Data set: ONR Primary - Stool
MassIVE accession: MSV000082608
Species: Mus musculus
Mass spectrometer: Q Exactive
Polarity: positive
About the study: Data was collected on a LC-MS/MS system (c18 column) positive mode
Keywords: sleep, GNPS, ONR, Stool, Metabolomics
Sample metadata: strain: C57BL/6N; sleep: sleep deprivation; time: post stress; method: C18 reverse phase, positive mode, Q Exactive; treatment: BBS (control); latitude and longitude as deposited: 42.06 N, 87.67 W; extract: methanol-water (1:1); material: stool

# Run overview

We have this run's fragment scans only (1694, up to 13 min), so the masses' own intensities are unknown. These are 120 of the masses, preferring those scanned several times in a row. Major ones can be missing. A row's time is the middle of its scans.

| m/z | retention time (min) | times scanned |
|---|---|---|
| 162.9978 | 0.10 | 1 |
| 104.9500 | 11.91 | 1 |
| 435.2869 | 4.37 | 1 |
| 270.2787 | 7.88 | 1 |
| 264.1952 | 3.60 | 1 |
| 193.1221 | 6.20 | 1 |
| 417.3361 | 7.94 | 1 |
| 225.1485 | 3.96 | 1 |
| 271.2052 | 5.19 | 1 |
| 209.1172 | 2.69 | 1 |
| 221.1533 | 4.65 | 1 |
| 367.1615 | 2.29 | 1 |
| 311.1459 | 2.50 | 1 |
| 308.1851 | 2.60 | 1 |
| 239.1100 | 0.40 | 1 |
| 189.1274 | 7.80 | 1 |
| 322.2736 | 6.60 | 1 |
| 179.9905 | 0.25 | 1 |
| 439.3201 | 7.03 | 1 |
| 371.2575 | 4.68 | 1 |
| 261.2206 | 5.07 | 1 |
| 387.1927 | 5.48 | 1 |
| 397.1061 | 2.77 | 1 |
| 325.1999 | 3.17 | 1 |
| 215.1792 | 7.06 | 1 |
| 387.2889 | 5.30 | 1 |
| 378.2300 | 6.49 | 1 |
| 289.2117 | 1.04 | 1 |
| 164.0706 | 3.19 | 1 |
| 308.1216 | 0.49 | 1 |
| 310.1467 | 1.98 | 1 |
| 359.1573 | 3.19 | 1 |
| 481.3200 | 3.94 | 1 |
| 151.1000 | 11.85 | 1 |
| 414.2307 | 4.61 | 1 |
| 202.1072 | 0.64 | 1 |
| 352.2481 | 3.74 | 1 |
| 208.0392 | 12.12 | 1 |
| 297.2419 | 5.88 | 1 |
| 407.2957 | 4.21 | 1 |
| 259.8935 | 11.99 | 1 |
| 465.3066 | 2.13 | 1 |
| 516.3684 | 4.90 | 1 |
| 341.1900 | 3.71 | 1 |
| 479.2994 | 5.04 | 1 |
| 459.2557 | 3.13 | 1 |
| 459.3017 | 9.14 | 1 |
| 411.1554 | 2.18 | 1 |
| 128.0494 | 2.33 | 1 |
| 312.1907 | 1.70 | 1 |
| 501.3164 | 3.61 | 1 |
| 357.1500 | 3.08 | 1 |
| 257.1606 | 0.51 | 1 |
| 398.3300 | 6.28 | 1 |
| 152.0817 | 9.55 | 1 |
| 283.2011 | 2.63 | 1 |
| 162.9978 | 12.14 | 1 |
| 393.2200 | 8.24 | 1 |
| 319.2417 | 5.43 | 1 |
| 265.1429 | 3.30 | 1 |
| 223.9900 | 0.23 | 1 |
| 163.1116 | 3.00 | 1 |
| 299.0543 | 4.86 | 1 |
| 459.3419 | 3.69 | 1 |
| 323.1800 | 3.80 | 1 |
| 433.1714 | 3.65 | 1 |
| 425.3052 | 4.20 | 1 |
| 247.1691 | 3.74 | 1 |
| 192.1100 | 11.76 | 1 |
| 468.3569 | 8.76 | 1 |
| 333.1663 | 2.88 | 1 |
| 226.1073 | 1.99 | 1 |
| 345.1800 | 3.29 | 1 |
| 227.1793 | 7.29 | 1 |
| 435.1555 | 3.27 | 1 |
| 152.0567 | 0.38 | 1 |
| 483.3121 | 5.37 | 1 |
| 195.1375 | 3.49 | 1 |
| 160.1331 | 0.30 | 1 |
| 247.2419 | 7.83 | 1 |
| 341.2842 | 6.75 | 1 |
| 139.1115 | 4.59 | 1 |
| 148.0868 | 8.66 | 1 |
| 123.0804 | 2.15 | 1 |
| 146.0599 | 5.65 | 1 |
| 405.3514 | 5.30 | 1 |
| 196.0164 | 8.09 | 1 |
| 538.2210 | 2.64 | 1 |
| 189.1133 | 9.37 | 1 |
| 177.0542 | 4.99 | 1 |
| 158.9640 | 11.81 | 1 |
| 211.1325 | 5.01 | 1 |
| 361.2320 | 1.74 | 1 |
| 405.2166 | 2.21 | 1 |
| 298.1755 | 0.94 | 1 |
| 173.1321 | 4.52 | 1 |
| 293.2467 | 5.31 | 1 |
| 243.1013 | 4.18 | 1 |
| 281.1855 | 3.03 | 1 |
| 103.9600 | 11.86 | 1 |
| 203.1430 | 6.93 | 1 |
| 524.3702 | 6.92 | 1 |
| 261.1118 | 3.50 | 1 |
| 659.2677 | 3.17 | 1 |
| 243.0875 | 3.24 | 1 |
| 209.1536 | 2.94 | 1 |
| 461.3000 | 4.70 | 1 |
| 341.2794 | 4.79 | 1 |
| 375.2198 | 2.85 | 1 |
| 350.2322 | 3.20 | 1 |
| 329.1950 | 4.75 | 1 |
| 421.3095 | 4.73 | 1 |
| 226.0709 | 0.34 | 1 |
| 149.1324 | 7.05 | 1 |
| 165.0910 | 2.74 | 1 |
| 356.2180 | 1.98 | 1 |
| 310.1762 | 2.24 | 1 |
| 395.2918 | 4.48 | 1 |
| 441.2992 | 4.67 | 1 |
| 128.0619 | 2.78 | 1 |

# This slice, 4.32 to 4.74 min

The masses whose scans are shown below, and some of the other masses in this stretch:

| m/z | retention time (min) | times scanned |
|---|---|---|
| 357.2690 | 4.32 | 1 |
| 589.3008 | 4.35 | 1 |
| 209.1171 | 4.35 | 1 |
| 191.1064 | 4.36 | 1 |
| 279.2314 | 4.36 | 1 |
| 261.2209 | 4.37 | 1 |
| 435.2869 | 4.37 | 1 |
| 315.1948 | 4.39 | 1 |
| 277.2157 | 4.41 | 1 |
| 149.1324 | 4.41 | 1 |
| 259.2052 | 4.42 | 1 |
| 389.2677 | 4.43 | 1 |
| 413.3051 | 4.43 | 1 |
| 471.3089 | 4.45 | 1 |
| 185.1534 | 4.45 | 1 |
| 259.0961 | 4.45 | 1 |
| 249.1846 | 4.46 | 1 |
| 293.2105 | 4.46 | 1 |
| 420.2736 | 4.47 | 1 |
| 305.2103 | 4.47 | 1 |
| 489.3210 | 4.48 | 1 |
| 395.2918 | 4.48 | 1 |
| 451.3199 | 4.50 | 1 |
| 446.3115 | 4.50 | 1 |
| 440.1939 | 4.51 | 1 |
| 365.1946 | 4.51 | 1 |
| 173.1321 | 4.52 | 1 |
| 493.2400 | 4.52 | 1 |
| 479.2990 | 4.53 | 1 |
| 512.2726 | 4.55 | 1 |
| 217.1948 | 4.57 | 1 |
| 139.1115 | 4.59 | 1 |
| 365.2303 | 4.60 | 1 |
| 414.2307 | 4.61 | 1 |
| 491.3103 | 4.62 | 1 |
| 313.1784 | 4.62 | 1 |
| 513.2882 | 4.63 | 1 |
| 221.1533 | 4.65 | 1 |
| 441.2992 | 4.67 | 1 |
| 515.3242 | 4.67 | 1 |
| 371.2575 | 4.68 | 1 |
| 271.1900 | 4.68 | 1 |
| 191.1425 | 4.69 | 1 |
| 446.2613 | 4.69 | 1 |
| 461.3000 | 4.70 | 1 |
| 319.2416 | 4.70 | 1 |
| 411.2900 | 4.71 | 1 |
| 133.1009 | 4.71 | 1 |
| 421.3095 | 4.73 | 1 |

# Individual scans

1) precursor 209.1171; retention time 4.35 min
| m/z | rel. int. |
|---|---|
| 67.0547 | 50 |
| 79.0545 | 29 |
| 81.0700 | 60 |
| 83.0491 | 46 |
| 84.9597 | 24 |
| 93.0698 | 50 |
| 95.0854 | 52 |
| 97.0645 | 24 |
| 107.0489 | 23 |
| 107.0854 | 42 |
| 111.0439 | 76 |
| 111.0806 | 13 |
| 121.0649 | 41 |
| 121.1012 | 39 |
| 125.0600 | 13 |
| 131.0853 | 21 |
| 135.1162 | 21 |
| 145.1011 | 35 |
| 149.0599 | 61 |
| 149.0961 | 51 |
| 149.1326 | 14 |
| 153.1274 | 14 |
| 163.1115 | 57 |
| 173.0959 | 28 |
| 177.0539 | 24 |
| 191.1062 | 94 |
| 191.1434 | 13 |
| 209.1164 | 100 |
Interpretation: Composition C12H17O3+; not identified further. (p = 1.00).
Annotated peaks:
  209.1164: C12H17O3+ (precursor)
  191.1062: C12H15O2+ (H2O lost)
  173.0959: C12H13O+ (2 H2O lost)
  163.1115: C11H15O+ (CH2O2 lost)
  153.1274: C10H17O+ (C2O2 lost)
  149.0961: C10H13O+ (C2H4O2 lost)
  149.0599: C9H9O2+ (C3H8O lost)
  145.1011: C11H13+ (CH2O2 + H2O lost)
  135.1162: C10H15+ (C2H2O3 lost)
  131.0853: C10H11+ (C2H6O3 lost)
  125.0600: C7H9O2+ (C5H8O lost)
  121.1012: C9H13+ (C3H4O3 lost)
  121.0649: C8H9O+ (C4H8O2 lost)
  111.0806: C7H11O+ (C5H6O2 lost)
  111.0439: C6H7O2+ (C6H10O lost)
  107.0854: C8H11+ (C4H6O3 lost)
  107.0489: C7H7O+ (C5H10O2 lost)
  97.0645: C6H9O+ (C6H8O2 lost)
  95.0854: C7H11+ (C5H6O3 lost)
  93.0698: C7H9+ (C5H8O3 lost)
  83.0491: C5H7O+ (C7H10O2 lost)
  81.0700: C6H9+ (C6H8O3 lost)
  79.0545: C6H7+ (C6H10O3 lost)
  67.0547: C5H7+ (C7H10O3 lost)

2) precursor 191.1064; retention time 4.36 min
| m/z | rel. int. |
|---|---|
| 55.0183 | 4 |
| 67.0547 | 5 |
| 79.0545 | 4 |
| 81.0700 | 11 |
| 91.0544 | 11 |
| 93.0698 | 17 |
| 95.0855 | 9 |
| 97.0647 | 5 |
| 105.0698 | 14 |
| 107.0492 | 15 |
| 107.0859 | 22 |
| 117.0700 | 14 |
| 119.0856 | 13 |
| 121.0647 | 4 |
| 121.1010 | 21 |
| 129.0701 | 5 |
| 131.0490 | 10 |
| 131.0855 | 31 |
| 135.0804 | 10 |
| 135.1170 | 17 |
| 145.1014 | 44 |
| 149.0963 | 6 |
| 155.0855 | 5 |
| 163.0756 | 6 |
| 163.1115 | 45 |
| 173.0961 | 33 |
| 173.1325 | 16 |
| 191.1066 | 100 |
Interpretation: Composition C12H15O2+; not identified further. (p = 1.00).
Annotated peaks:
  191.1066: C12H15O2+ (precursor)
  173.0961: C12H13O+ (H2O lost)
  163.1115: C11H15O+ (CO lost)
  163.0756: C10H11O2+ (C2H4 lost)
  155.0855: C12H11+ (2 H2O lost)
  149.0963: C10H13O+ (C2H2O lost)
  145.1014: C11H13+ (CH2O2 lost)
  135.1170: C10H15+ (C2O2 lost)
  135.0804: C9H11O+ (C3H4O lost)
  131.0855: C10H11+ (C2H4O2 lost)
  131.0490: C9H7O+ (C3H8O lost)
  129.0701: C10H9+ (C2H6O2 lost)
  121.1010: C9H13+ (C3H2O2 lost)
  121.0647: C8H9O+ (C4H6O lost)
  119.0856: C9H11+ (C3H4O2 lost)
  117.0700: C9H9+ (C3H6O2 lost)
  107.0859: C8H11+ (C4H4O2 lost)
  107.0492: C7H7O+ (C5H8O lost)
  105.0698: C8H9+ (C4H6O2 lost)
  97.0647: C6H9O+ (C6H6O lost)
  95.0855: C7H11+ (C5H4O2 lost)
  93.0698: C7H9+ (C5H6O2 lost)
  91.0544: C7H7+ (C5H8O2 lost)
  81.0700: C6H9+ (C6H6O2 lost)
  79.0545: C6H7+ (C6H8O2 lost)
  67.0547: C5H7+ (C7H8O2 lost)
  55.0183: C3H3O+ (C9H12O lost)

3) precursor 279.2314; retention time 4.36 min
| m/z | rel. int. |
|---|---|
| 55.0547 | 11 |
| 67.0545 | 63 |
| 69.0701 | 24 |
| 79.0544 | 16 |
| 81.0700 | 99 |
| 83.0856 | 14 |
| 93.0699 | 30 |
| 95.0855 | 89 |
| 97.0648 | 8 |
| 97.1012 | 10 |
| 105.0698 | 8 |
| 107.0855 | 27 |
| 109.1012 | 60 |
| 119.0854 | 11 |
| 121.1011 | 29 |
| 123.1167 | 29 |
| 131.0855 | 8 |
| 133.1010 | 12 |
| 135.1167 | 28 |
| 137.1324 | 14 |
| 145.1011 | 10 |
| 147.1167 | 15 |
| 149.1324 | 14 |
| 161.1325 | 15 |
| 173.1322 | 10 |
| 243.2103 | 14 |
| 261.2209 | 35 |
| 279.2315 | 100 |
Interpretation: Composition C18H31O2+; not identified further. (p = 1.00). Likely class: Fatty Acyls.
Annotated peaks:
  279.2315: C18H31O2+ (precursor)
  261.2209: C18H29O+ (H2O lost)
  243.2103: C18H27+ (2 H2O lost)
  161.1325: C12H17+ (C6H14O2 lost)
  149.1324: C11H17+ (C7H14O2 lost)
  147.1167: C11H15+ (C7H16O2 lost)
  145.1011: C11H13+
  137.1324: C10H17+ (C8H14O2 lost)
  135.1167: C10H15+ (C8H16O2 lost)
  133.1010: C10H13+ (C8H18O2 lost)
  131.0855: C10H11+
  123.1167: C9H15+ (C9H16O2 lost)
  121.1011: C9H13+ (C9H18O2 lost)
  119.0854: C9H11+ (C9H20O2 lost)
  109.1012: C8H13+ (C10H18O2 lost)
  107.0855: C8H11+ (C10H20O2 lost)
  105.0698: C8H9+ (C10H22O2 lost)
  97.1012: C7H13+ (C11H18O2 lost)
  97.0648: C6H9O+ (C12H22O lost)
  95.0855: C7H11+ (C11H20O2 lost)
  93.0699: C7H9+ (C11H22O2 lost)
  83.0856: C6H11+ (C12H20O2 lost)
  81.0700: C6H9+ (C12H22O2 lost)
  79.0544: C6H7+
  69.0701: C5H9+
  67.0545: C5H7+
  55.0547: C4H7+

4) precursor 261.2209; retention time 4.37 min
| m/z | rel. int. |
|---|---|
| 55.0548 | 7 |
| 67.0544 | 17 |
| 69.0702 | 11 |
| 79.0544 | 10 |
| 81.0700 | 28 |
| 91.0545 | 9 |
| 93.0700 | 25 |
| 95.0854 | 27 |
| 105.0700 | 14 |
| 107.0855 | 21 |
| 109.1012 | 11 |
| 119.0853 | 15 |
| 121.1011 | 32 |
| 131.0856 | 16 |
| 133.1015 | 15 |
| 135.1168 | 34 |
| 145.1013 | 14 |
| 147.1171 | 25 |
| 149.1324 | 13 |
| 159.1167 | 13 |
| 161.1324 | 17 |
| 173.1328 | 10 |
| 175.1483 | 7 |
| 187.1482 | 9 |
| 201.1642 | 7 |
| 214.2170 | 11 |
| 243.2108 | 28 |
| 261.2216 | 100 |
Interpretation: Composition C18H29O+; not identified further. (p = 1.00).
Annotated peaks:
  261.2216: C18H29O+ (precursor)
  243.2108: C18H27+ (H2O lost)
  201.1642: C15H21+ (C3H8O lost)
  187.1482: C14H19+ (C4H10O lost)
  175.1483: C13H19+ (C5H10O lost)
  173.1328: C13H17+ (C5H12O lost)
  161.1324: C12H17+ (C6H12O lost)
  159.1167: C12H15+ (C6H14O lost)
  149.1324: C11H17+ (C7H12O lost)
  147.1171: C11H15+ (C7H14O lost)
  145.1013: C11H13+ (C7H16O lost)
  135.1168: C10H15+ (C8H14O lost)
  133.1015: C10H13+ (C8H16O lost)
  131.0856: C10H11+ (C8H18O lost)
  121.1011: C9H13+ (C9H16O lost)
  119.0853: C9H11+ (C9H18O lost)
  109.1012: C8H13+ (C10H16O lost)
  107.0855: C8H11+ (C10H18O lost)
  105.0700: C8H9+ (C10H20O lost)
  95.0854: C7H11+ (C11H18O lost)
  93.0700: C7H9+ (C11H20O lost)
  91.0545: C7H7+ (C11H22O lost)
  81.0700: C6H9+ (C12H20O lost)
  79.0544: C6H7+ (C12H22O lost)
  69.0702: C5H9+ (C13H20O lost)
  67.0544: C5H7+ (C13H22O lost)
  55.0548: C4H7+

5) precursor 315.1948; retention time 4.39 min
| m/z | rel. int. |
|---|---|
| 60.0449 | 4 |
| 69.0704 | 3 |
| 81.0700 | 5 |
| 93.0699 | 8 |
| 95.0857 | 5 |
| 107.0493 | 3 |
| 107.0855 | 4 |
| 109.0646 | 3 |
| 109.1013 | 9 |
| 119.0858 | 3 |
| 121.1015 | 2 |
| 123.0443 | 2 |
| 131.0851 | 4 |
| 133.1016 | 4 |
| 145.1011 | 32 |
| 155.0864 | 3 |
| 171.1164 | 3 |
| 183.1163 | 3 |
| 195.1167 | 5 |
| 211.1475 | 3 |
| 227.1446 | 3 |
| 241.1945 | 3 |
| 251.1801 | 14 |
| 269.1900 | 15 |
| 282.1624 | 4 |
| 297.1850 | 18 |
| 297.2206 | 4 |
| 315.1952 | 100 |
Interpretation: Composition C20H27O3+; not identified further. (p = 1.00). Likely class: Prenol lipids.
Annotated peaks:
  315.1952: C20H27O3+ (precursor)
  297.1850: C20H25O2+ (H2O lost)
  282.1624: C19H22O2+•
  269.1900: C19H25O+ (CH2O2 lost)
  251.1801: C19H23+ (CH2O2 + H2O lost)
  241.1945: C18H25+ (C2H2O3 lost)
  211.1475: C16H19+ (C4H8O3 lost)
  195.1167: C15H15+ (C5H12O3 lost)
  183.1163: C14H15+ (C6H12O3 lost)
  171.1164: C13H15+ (C7H12O3 lost)
  155.0864: C12H11+ (C8H16O3 lost)
  145.1011: C11H13+ (C9H14O3 lost)
  133.1016: C10H13+ (C10H14O3 lost)
  131.0851: C10H11+ (C10H16O3 lost)
  123.0443: C7H7O2+ (C13H20O lost)
  121.1015: C9H13+ (C11H14O3 lost)
  119.0858: C9H11+ (C11H16O3 lost)
  109.1013: C8H13+
  109.0646: C7H9O+
  107.0855: C8H11+
  107.0493: C7H7O+
  95.0857: C7H11+
  93.0699: C7H9+
  81.0700: C6H9+
  69.0704: C5H9+

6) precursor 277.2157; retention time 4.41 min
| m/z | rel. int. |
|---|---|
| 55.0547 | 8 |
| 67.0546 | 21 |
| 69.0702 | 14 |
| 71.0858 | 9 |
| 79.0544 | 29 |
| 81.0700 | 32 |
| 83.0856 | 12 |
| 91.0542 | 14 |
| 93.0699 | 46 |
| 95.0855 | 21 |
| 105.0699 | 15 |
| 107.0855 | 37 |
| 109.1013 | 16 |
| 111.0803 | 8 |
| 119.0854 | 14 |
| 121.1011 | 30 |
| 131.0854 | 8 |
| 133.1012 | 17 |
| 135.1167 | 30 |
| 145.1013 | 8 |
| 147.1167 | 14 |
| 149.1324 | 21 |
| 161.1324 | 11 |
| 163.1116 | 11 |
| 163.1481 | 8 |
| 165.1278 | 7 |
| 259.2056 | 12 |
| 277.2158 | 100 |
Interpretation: Composition C18H29O2+; not identified further. (p = 1.00).
Annotated peaks:
  277.2158: C18H29O2+ (precursor)
  259.2056: C18H27O+ (H2O lost)
  165.1278: C11H17O+ (C7H12O lost)
  163.1481: C12H19+ (C6H10O2 lost)
  163.1116: C11H15O+ (C7H14O lost)
  161.1324: C12H17+ (C6H12O2 lost)
  149.1324: C11H17+ (C7H12O2 lost)
  147.1167: C11H15+ (C7H14O2 lost)
  145.1013: C11H13+ (C7H16O2 lost)
  135.1167: C10H15+ (C8H14O2 lost)
  133.1012: C10H13+ (C8H16O2 lost)
  131.0854: C10H11+ (C8H18O2 lost)
  121.1011: C9H13+ (C9H16O2 lost)
  119.0854: C9H11+ (C9H18O2 lost)
  111.0803: C7H11O+ (C11H18O lost)
  109.1013: C8H13+ (C10H16O2 lost)
  107.0855: C8H11+ (C10H18O2 lost)
  105.0699: C8H9+ (C10H20O2 lost)
  95.0855: C7H11+ (C11H18O2 lost)
  93.0699: C7H9+ (C11H20O2 lost)
  91.0542: C7H7+ (C11H22O2 lost)
  83.0856: C6H11+ (C12H18O2 lost)
  81.0700: C6H9+ (C12H20O2 lost)
  79.0544: C6H7+ (C12H22O2 lost)
  71.0858: C5H11+
  69.0702: C5H9+
  67.0546: C5H7+
  55.0547: C4H7+

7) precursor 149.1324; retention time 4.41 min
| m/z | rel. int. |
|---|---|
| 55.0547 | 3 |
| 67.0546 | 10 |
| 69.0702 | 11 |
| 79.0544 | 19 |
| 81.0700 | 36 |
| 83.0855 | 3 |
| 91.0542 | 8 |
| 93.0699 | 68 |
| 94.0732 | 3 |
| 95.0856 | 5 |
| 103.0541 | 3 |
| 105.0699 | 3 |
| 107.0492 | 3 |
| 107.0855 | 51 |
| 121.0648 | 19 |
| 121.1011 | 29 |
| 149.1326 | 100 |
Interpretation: Composition C11H17+; not identified further. (p = 1.00).
Annotated peaks:
  149.1326: C11H17+ (precursor)
  121.1011: C9H13+ (C2H4 lost)
  107.0855: C8H11+ (C3H6 lost)
  105.0699: C8H9+ (C3H8 lost)
  95.0856: C7H11+ (C4H6 lost)
  93.0699: C7H9+ (C4H8 lost)
  91.0542: C7H7+ (C4H10 lost)
  83.0855: C6H11+ (C5H6 lost)
  81.0700: C6H9+ (C5H8 lost)
  79.0544: C6H7+ (C5H10 lost)
  69.0702: C5H9+ (C6H8 lost)
  67.0546: C5H7+ (C6H10 lost)

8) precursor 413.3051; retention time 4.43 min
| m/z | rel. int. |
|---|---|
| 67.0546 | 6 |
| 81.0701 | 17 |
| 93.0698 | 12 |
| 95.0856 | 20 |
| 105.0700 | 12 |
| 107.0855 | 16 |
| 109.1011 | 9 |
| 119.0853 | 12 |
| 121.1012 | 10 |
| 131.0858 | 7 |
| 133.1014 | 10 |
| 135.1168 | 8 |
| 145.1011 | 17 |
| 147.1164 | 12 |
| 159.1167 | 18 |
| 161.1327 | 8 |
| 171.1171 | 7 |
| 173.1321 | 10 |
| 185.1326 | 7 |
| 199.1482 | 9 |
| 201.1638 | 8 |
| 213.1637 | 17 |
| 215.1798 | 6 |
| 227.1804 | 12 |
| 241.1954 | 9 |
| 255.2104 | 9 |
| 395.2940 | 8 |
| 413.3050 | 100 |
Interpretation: Precursor ion composition C27H41O3+; no structure assigned.
Annotated peaks:
  413.3050: C27H41O3+ (precursor)
  395.2940: C27H39O2+ (H2O lost)
  255.2104: C19H27+ (C8H14O3 lost)
  241.1954: C18H25+ (C9H16O3 lost)
  215.1798: C16H23+ (C11H18O3 lost)
  213.1637: C16H21+
  201.1638: C15H21+
  199.1482: C15H19+
  185.1326: C14H17+
  173.1321: C13H17+
  171.1171: C13H15+
  161.1327: C12H17+
  159.1167: C12H15+
  147.1164: C11H15+
  145.1011: C11H13+
  135.1168: C10H15+
  133.1014: C10H13+
  131.0858: C10H11+
  121.1012: C9H13+
  119.0853: C9H11+
  109.1011: C8H13+
  107.0855: C8H11+
  105.0700: C8H9+
  95.0856: C7H11+
  93.0698: C7H9+
  81.0701: C6H9+
  67.0546: C5H7+

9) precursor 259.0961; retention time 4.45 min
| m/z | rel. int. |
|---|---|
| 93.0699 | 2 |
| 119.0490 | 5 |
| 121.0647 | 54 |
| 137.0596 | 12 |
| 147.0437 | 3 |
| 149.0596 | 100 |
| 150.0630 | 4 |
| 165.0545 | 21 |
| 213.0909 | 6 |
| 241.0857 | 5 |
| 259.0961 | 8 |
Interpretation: O-Desmethylangolensin, CC(C(=O)c1ccc(O)cc1O)c1ccc(O)cc1; C15H14O4, [M+H]+. No standard was run. (p = 0.97). Likely class: Stilbenes.
Annotated peaks:
  259.0961: C15H15O4+ (precursor)
  241.0857: C15H13O3+ (H2O lost)
  213.0909: C14H13O2+ (CH2O2 lost)
  165.0545: C9H9O3+ (piece *C(C)C(=O)c1ccc(O)cc1O)
  149.0596: C9H9O2+ (piece *C(=O)C(C)c1ccc(O)cc1)
  137.0596: C8H9O2+ (C7H6O2 lost)
  121.0647: C8H9O+ (piece *C(C)c1ccc(O)cc1)
  119.0490: C8H7O+ (C7H8O3 lost)
Chance of each structure for C15H14O4 [M+H]+:
  0.97 O-Desmethylangolensin, CC(C(=O)c1ccc(O)cc1O)c1ccc(O)cc1
  0.03 none of these

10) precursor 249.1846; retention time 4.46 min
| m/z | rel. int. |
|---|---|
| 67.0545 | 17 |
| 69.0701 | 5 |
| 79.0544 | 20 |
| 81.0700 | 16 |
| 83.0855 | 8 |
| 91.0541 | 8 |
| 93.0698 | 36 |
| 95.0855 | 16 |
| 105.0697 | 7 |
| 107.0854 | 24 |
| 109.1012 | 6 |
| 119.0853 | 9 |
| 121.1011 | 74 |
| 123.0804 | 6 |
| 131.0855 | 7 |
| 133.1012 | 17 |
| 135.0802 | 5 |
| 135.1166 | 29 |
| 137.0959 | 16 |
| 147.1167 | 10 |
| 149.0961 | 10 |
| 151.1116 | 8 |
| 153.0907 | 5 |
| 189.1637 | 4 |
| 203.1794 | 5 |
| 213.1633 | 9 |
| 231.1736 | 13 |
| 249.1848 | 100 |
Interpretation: Composition C16H25O2+; not identified further. (p = 1.00).
Annotated peaks:
  249.1848: C16H25O2+ (precursor)
  231.1736: C16H23O+ (H2O lost)
  213.1633: C16H21+ (2 H2O lost)
  203.1794: C15H23+ (CH2O2 lost)
  189.1637: C14H21+ (C2H4O2 lost)
  153.0907: C9H13O2+ (C7H12 lost)
  151.1116: C10H15O+ (C6H10O lost)
  149.0961: C10H13O+ (C6H12O lost)
  147.1167: C11H15+ (C5H10O2 lost)
  137.0959: C9H13O+ (C7H12O lost)
  135.1166: C10H15+ (C6H10O2 lost)
  135.0802: C9H11O+ (C7H14O lost)
  133.1012: C10H13+ (C6H12O2 lost)
  131.0855: C10H11+ (C6H14O2 lost)
  123.0804: C8H11O+ (C8H14O lost)
  121.1011: C9H13+ (C7H12O2 lost)
  119.0853: C9H11+ (C7H14O2 lost)
  109.1012: C8H13+ (C8H12O2 lost)
  107.0854: C8H11+ (C8H14O2 lost)
  105.0697: C8H9+ (C8H16O2 lost)
  95.0855: C7H11+ (C9H14O2 lost)
  93.0698: C7H9+ (C9H16O2 lost)
  91.0541: C7H7+ (C9H18O2 lost)
  83.0855: C6H11+ (C10H14O2 lost)
  81.0700: C6H9+ (C10H16O2 lost)
  79.0544: C6H7+ (C10H18O2 lost)
  69.0701: C5H9+ (C11H16O2 lost)
  67.0545: C5H7+ (C11H18O2 lost)

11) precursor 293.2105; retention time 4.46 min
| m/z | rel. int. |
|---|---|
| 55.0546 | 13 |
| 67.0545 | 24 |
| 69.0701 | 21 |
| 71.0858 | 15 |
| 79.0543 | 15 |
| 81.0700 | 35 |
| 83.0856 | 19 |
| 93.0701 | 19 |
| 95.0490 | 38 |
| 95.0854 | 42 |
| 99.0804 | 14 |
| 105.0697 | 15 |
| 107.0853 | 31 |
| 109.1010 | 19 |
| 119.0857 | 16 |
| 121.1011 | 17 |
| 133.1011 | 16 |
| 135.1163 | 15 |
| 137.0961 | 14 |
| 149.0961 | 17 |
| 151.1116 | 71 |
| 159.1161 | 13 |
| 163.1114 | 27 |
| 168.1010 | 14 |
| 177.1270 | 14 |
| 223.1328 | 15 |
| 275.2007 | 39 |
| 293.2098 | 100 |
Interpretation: Composition C18H29O3+; not identified further. (p = 1.00).
Annotated peaks:
  293.2098: C18H29O3+ (precursor)
  275.2007: C18H27O2+ (H2O lost)
  223.1328: C13H19O3+ (C5H10 lost)
  177.1270: C12H17O+ (C6H12O2 lost)
  163.1114: C11H15O+ (C7H14O2 lost)
  159.1161: C12H15+ (C6H14O3 lost)
  151.1116: C10H15O+ (C8H14O2 lost)
  149.0961: C10H13O+ (C8H16O2 lost)
  137.0961: C9H13O+ (C9H16O2 lost)
  135.1163: C10H15+ (C8H14O3 lost)
  133.1011: C10H13+ (C8H16O3 lost)
  121.1011: C9H13+ (C9H16O3 lost)
  119.0857: C9H11+ (C9H18O3 lost)
  109.1010: C8H13+ (C10H16O3 lost)
  107.0853: C8H11+ (C10H18O3 lost)
  105.0697: C8H9+ (C10H20O3 lost)
  99.0804: C6H11O+ (C12H18O2 lost)
  95.0854: C7H11+ (C11H18O3 lost)
  95.0490: C6H7O+ (C12H22O2 lost)
  93.0701: C7H9+
  83.0856: C6H11+
  81.0700: C6H9+
  79.0543: C6H7+
  71.0858: C5H11+
  69.0701: C5H9+
  67.0545: C5H7+
  55.0546: C4H7+

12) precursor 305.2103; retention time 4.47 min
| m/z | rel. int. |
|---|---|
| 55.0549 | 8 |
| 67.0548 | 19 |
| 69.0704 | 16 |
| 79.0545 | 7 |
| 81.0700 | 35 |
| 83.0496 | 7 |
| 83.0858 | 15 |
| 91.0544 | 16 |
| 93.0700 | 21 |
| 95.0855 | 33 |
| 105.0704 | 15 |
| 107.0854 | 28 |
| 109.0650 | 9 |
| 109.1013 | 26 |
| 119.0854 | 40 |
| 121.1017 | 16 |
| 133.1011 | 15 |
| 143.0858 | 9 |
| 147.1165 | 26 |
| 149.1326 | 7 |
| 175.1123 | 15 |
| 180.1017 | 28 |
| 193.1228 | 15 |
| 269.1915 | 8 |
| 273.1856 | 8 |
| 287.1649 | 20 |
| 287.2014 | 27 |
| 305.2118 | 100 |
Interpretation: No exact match. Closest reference: FA 18:4 ([M+H]+ 277.2162), shifted by +27.9949 (+CO). Ion C19H29O3+, neutral C19H28O3. The link is tentative.
Annotated peaks:
  305.2118: C19H29O3+ (precursor)
  287.2014: C19H27O2+ (H2O lost)
  193.1228: C12H17O2+ (C7H12O lost)
  175.1123: C12H15O+ (C7H14O2 lost)
  149.1326: C11H17+ (C8H12O3 lost)
  147.1165: C11H15+ (C8H14O3 lost)
  143.0858: C11H11+ (C8H18O3 lost)
  133.1011: C10H13+ (C9H16O3 lost)
  121.1017: C9H13+ (C10H16O3 lost)
  119.0854: C9H11+ (C10H18O3 lost)
  109.1013: C8H13+ (C11H16O3 lost)
  109.0650: C7H9O+ (C12H20O2 lost)
  107.0854: C8H11+ (C11H18O3 lost)
  105.0704: C8H9+
  95.0855: C7H11+
  93.0700: C7H9+
  91.0544: C7H7+
  83.0858: C6H11+
  83.0496: C5H7O+
  81.0700: C6H9+
  79.0545: C6H7+
  69.0704: C5H9+
  67.0548: C5H7+
  55.0549: C4H7+

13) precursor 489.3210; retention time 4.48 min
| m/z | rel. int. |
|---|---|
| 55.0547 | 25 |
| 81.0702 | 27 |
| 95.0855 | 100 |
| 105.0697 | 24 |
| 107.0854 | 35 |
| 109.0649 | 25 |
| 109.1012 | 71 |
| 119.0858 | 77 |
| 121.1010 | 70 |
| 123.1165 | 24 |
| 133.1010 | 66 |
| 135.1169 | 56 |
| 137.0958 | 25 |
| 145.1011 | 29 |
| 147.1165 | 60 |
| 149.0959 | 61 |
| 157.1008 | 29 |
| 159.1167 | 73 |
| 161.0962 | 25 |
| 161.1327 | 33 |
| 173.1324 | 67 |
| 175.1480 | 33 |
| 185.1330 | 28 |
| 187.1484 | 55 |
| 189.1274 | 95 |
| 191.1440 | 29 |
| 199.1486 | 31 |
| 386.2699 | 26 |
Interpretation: Formula only (level 4): ion C29H45O6+; adduct uncertain.
Annotated peaks:
  199.1486: C15H19+
  189.1274: C13H17O+
  187.1484: C14H19+
  185.1330: C14H17+
  175.1480: C13H19+
  173.1324: C13H17+
  161.1327: C12H17+
  161.0962: C11H13O+
  159.1167: C12H15+
  157.1008: C12H13+
  149.0959: C10H13O+
  147.1165: C11H15+
  145.1011: C11H13+
  137.0958: C9H13O+
  135.1169: C10H15+
  133.1010: C10H13+
  123.1165: C9H15+
  121.1010: C9H13+
  119.0858: C9H11+
  109.1012: C8H13+
  109.0649: C7H9O+
  107.0854: C8H11+
  105.0697: C8H9+
  95.0855: C7H11+
  81.0702: C6H9+
  55.0547: C4H7+

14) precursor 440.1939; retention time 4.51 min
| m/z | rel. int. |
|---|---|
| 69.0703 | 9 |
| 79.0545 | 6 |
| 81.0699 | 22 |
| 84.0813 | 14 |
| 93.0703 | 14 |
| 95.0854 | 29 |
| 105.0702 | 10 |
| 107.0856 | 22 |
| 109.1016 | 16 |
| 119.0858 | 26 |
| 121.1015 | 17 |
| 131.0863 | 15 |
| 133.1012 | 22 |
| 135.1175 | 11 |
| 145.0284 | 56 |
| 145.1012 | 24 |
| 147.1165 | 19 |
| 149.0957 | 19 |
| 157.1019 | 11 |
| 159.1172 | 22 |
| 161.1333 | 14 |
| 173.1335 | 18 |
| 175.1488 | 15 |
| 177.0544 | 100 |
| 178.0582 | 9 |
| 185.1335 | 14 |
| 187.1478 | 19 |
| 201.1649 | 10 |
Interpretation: By mass alone: 159.1172 C12H15+, 149.0957 C10H13O+, 147.1165 C11H15+, 145.1012 C11H13+, 133.1012 C10H13+, 121.1015 C9H13+, 119.0858 C9H11+, 109.1016 C8H13+, 107.0856 C8H11+, 105.0702 C8H9+, 95.0854 C7H11+, 93.0703 C7H9+, 84.0813 C5H10N+, 81.0699 C6H9+, 79.0545 C6H7+, 69.0703 C5H9+.

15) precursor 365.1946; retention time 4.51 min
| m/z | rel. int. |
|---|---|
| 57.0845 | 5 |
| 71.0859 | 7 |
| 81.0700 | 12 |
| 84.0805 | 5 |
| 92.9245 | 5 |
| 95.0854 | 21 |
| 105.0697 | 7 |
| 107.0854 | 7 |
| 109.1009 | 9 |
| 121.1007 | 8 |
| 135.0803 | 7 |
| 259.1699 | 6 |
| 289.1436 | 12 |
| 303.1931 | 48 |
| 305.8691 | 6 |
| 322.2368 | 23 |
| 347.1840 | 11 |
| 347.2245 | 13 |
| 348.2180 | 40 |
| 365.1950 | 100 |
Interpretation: Neutral losses: H2O to 347.1840. By mass alone: 135.0803 C9H11O+, 121.1007 C9H13+, 109.1009 C8H13+, 107.0854 C8H11+, 105.0697 C8H9+, 95.0854 C7H11+, 84.0805 C5H10N+, 81.0700 C6H9+, 71.0859 C5H11+.

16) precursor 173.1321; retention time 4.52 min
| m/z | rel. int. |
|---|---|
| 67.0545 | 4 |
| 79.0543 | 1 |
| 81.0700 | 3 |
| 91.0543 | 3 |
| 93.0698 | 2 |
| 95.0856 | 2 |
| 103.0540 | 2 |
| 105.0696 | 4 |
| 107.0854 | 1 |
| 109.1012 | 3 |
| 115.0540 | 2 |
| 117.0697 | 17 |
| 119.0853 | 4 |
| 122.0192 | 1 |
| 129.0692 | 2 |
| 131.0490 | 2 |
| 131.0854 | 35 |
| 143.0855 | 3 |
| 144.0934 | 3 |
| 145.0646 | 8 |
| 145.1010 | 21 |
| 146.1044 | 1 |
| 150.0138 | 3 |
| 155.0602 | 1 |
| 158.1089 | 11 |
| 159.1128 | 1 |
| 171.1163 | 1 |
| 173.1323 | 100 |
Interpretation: Composition C13H17+; not identified further. (p = 1.00).
Annotated peaks:
  173.1323: C13H17+ (precursor)
  158.1089: C12H14+•
  145.1010: C11H13+ (C2H4 lost)
  143.0855: C11H11+ (C2H6 lost)
  131.0854: C10H11+ (C3H6 lost)
  129.0692: C10H9+ (C3H8 lost)
  119.0853: C9H11+ (C4H6 lost)
  117.0697: C9H9+ (C4H8 lost)
  115.0540: C9H7+ (C4H10 lost)
  109.1012: C8H13+ (C5H4 lost)
  105.0696: C8H9+ (C5H8 lost)
  103.0540: C8H7+ (C5H10 lost)
  95.0856: C7H11+ (C6H6 lost)
  93.0698: C7H9+ (C6H8 lost)
  91.0543: C7H7+ (C6H10 lost)
  81.0700: C6H9+ (C7H8 lost)
  67.0545: C5H7+ (C8H10 lost)
Chance of each structure:
  0.19 1,1,6-Trimethyl-1,2-dihydronaphthalene, Cc1ccc2c(c1)C=CCC2(C)C as [M+H]+
  0.09 4,6,7-trimethyl-1,2,3,4-tetrahydronaphthalen-1-ol, Cc1cc2c(cc1C)C(O)CCC2C as [M+H-H2O]+
  0.05 2,2,4,7-tetramethyl-1,3-dihydroinden-1-ol, Cc1ccc(C)c2c1CC(C)(C)C2O as [M+H-H2O]+
  0.67 none of these

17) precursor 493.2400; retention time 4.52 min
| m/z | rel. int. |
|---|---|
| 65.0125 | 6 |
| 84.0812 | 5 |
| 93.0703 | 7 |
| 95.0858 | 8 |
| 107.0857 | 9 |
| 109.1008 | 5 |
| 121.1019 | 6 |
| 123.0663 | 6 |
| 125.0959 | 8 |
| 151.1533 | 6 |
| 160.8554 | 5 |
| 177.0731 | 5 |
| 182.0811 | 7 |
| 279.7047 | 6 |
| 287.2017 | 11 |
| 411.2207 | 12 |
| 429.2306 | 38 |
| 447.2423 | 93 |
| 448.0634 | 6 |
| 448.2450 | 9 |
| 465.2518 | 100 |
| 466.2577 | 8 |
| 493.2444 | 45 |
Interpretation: Composition C24H38NaO9+; not identified further. This ion alone may not settle the call.

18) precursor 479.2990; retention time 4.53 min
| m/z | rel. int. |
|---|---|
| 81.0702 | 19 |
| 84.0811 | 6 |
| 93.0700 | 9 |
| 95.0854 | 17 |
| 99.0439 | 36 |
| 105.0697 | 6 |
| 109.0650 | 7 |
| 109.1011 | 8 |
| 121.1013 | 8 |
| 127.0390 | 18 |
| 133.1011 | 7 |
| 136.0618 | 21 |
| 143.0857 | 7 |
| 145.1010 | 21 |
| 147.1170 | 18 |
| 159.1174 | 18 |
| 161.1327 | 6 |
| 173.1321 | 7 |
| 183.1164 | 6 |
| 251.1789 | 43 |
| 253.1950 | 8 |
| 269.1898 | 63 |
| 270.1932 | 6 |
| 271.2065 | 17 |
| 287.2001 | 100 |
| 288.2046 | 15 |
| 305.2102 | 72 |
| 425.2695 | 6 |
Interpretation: Likely formula C27H42O7 ([M+H]+, ion C27H43O7+). (p = 0.96). Likely class: Steroids and steroid derivatives.
Annotated peaks:
  425.2695: C27H37O4+ (3 H2O lost)
  305.2102: C19H29O3+ (C8H14O4 lost)
  287.2001: C19H27O2+ (C8H16O5 lost)
  271.2065: C19H27O+
  269.1898: C19H25O+
  253.1950: C19H25+
  251.1789: C19H23+
  183.1164: C14H15+
  173.1321: C13H17+
  161.1327: C12H17+
  159.1174: C12H15+
  147.1170: C11H15+
  145.1010: C11H13+
  143.0857: C11H11+
  133.1011: C10H13+
  127.0390: C6H7O3+
  121.1013: C9H13+
  109.1011: C8H13+
  109.0650: C7H9O+
  105.0697: C8H9+
  99.0439: C5H7O2+
  95.0854: C7H11+
  93.0700: C7H9+
  81.0702: C6H9+

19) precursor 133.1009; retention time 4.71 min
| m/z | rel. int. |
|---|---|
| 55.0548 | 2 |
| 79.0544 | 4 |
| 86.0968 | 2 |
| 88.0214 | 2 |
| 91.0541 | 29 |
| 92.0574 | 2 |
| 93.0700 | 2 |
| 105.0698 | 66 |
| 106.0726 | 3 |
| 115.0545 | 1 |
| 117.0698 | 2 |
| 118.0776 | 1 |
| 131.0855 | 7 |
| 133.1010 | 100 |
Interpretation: Composition C10H13+; not identified further. (p = 1.00).
Annotated peaks:
  133.1010: C10H13+ (precursor)
  105.0698: C8H9+ (C2H4 lost)
  91.0541: C7H7+ (C3H6 lost)
  79.0544: C6H7+ (C4H6 lost)

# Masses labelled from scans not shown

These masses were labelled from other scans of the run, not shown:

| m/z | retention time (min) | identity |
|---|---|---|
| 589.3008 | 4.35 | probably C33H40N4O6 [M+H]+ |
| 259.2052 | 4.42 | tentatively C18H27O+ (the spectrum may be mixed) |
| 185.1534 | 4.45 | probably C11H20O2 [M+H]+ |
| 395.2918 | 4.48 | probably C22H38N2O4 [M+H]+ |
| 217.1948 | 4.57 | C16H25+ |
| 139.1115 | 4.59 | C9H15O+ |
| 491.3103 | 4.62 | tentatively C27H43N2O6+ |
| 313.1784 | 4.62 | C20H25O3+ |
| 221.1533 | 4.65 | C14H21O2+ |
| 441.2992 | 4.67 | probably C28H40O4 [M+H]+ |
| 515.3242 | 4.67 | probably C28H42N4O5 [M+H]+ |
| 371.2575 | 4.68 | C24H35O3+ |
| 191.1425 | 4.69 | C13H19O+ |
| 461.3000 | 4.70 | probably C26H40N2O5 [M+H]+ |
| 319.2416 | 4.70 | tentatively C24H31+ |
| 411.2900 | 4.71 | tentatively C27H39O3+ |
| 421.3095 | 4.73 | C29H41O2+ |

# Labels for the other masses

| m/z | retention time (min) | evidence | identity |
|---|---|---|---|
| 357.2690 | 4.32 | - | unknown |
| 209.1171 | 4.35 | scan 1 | C12H17O3+ |
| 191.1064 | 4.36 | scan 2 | C12H15O2+ |
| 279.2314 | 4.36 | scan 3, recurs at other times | C18H31O2+ (perhaps background, or a peak's tail) |
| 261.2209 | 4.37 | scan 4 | C18H29O+ |
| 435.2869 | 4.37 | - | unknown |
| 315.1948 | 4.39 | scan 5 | C20H27O3+ |
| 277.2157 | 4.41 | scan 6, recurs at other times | C18H29O2+ (perhaps background, or a peak's tail) |
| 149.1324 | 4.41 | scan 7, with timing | probably [M+H-2H2O]+ of the molecule that gives 185.1534 (C11H20O2) |
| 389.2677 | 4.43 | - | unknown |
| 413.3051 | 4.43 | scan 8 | C27H41O3+ |
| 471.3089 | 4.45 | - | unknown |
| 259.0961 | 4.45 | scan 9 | O-Desmethylangolensin, C15H14O4 [M+H]+ |
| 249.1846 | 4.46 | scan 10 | C16H25O2+ |
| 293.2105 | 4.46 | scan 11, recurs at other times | C18H29O3+ (perhaps background, or a peak's tail) |
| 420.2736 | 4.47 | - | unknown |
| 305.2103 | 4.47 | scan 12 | probably C19H28O3 [M+H]+ |
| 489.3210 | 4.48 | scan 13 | C29H45O6+ |
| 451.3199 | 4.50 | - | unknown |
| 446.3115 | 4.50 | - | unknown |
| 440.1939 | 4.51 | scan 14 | unknown |
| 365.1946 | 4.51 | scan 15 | unknown |
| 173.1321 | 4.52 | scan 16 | C13H17+ |
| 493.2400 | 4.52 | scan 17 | probably C24H38NaO9+ |
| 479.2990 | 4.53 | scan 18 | probably C27H42O7 [M+H]+ |
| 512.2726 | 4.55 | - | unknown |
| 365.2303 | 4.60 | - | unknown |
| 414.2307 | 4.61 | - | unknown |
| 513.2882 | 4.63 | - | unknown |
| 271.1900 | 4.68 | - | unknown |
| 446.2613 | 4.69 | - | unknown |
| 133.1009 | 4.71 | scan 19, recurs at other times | C10H13+ (perhaps background, or a peak's tail) |

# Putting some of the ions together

- At 4.45 min, 2 masses probably come from one molecule, C11H20O2: 185.1534 [M+H]+ and 149.1324 [M+H-2H2O]+.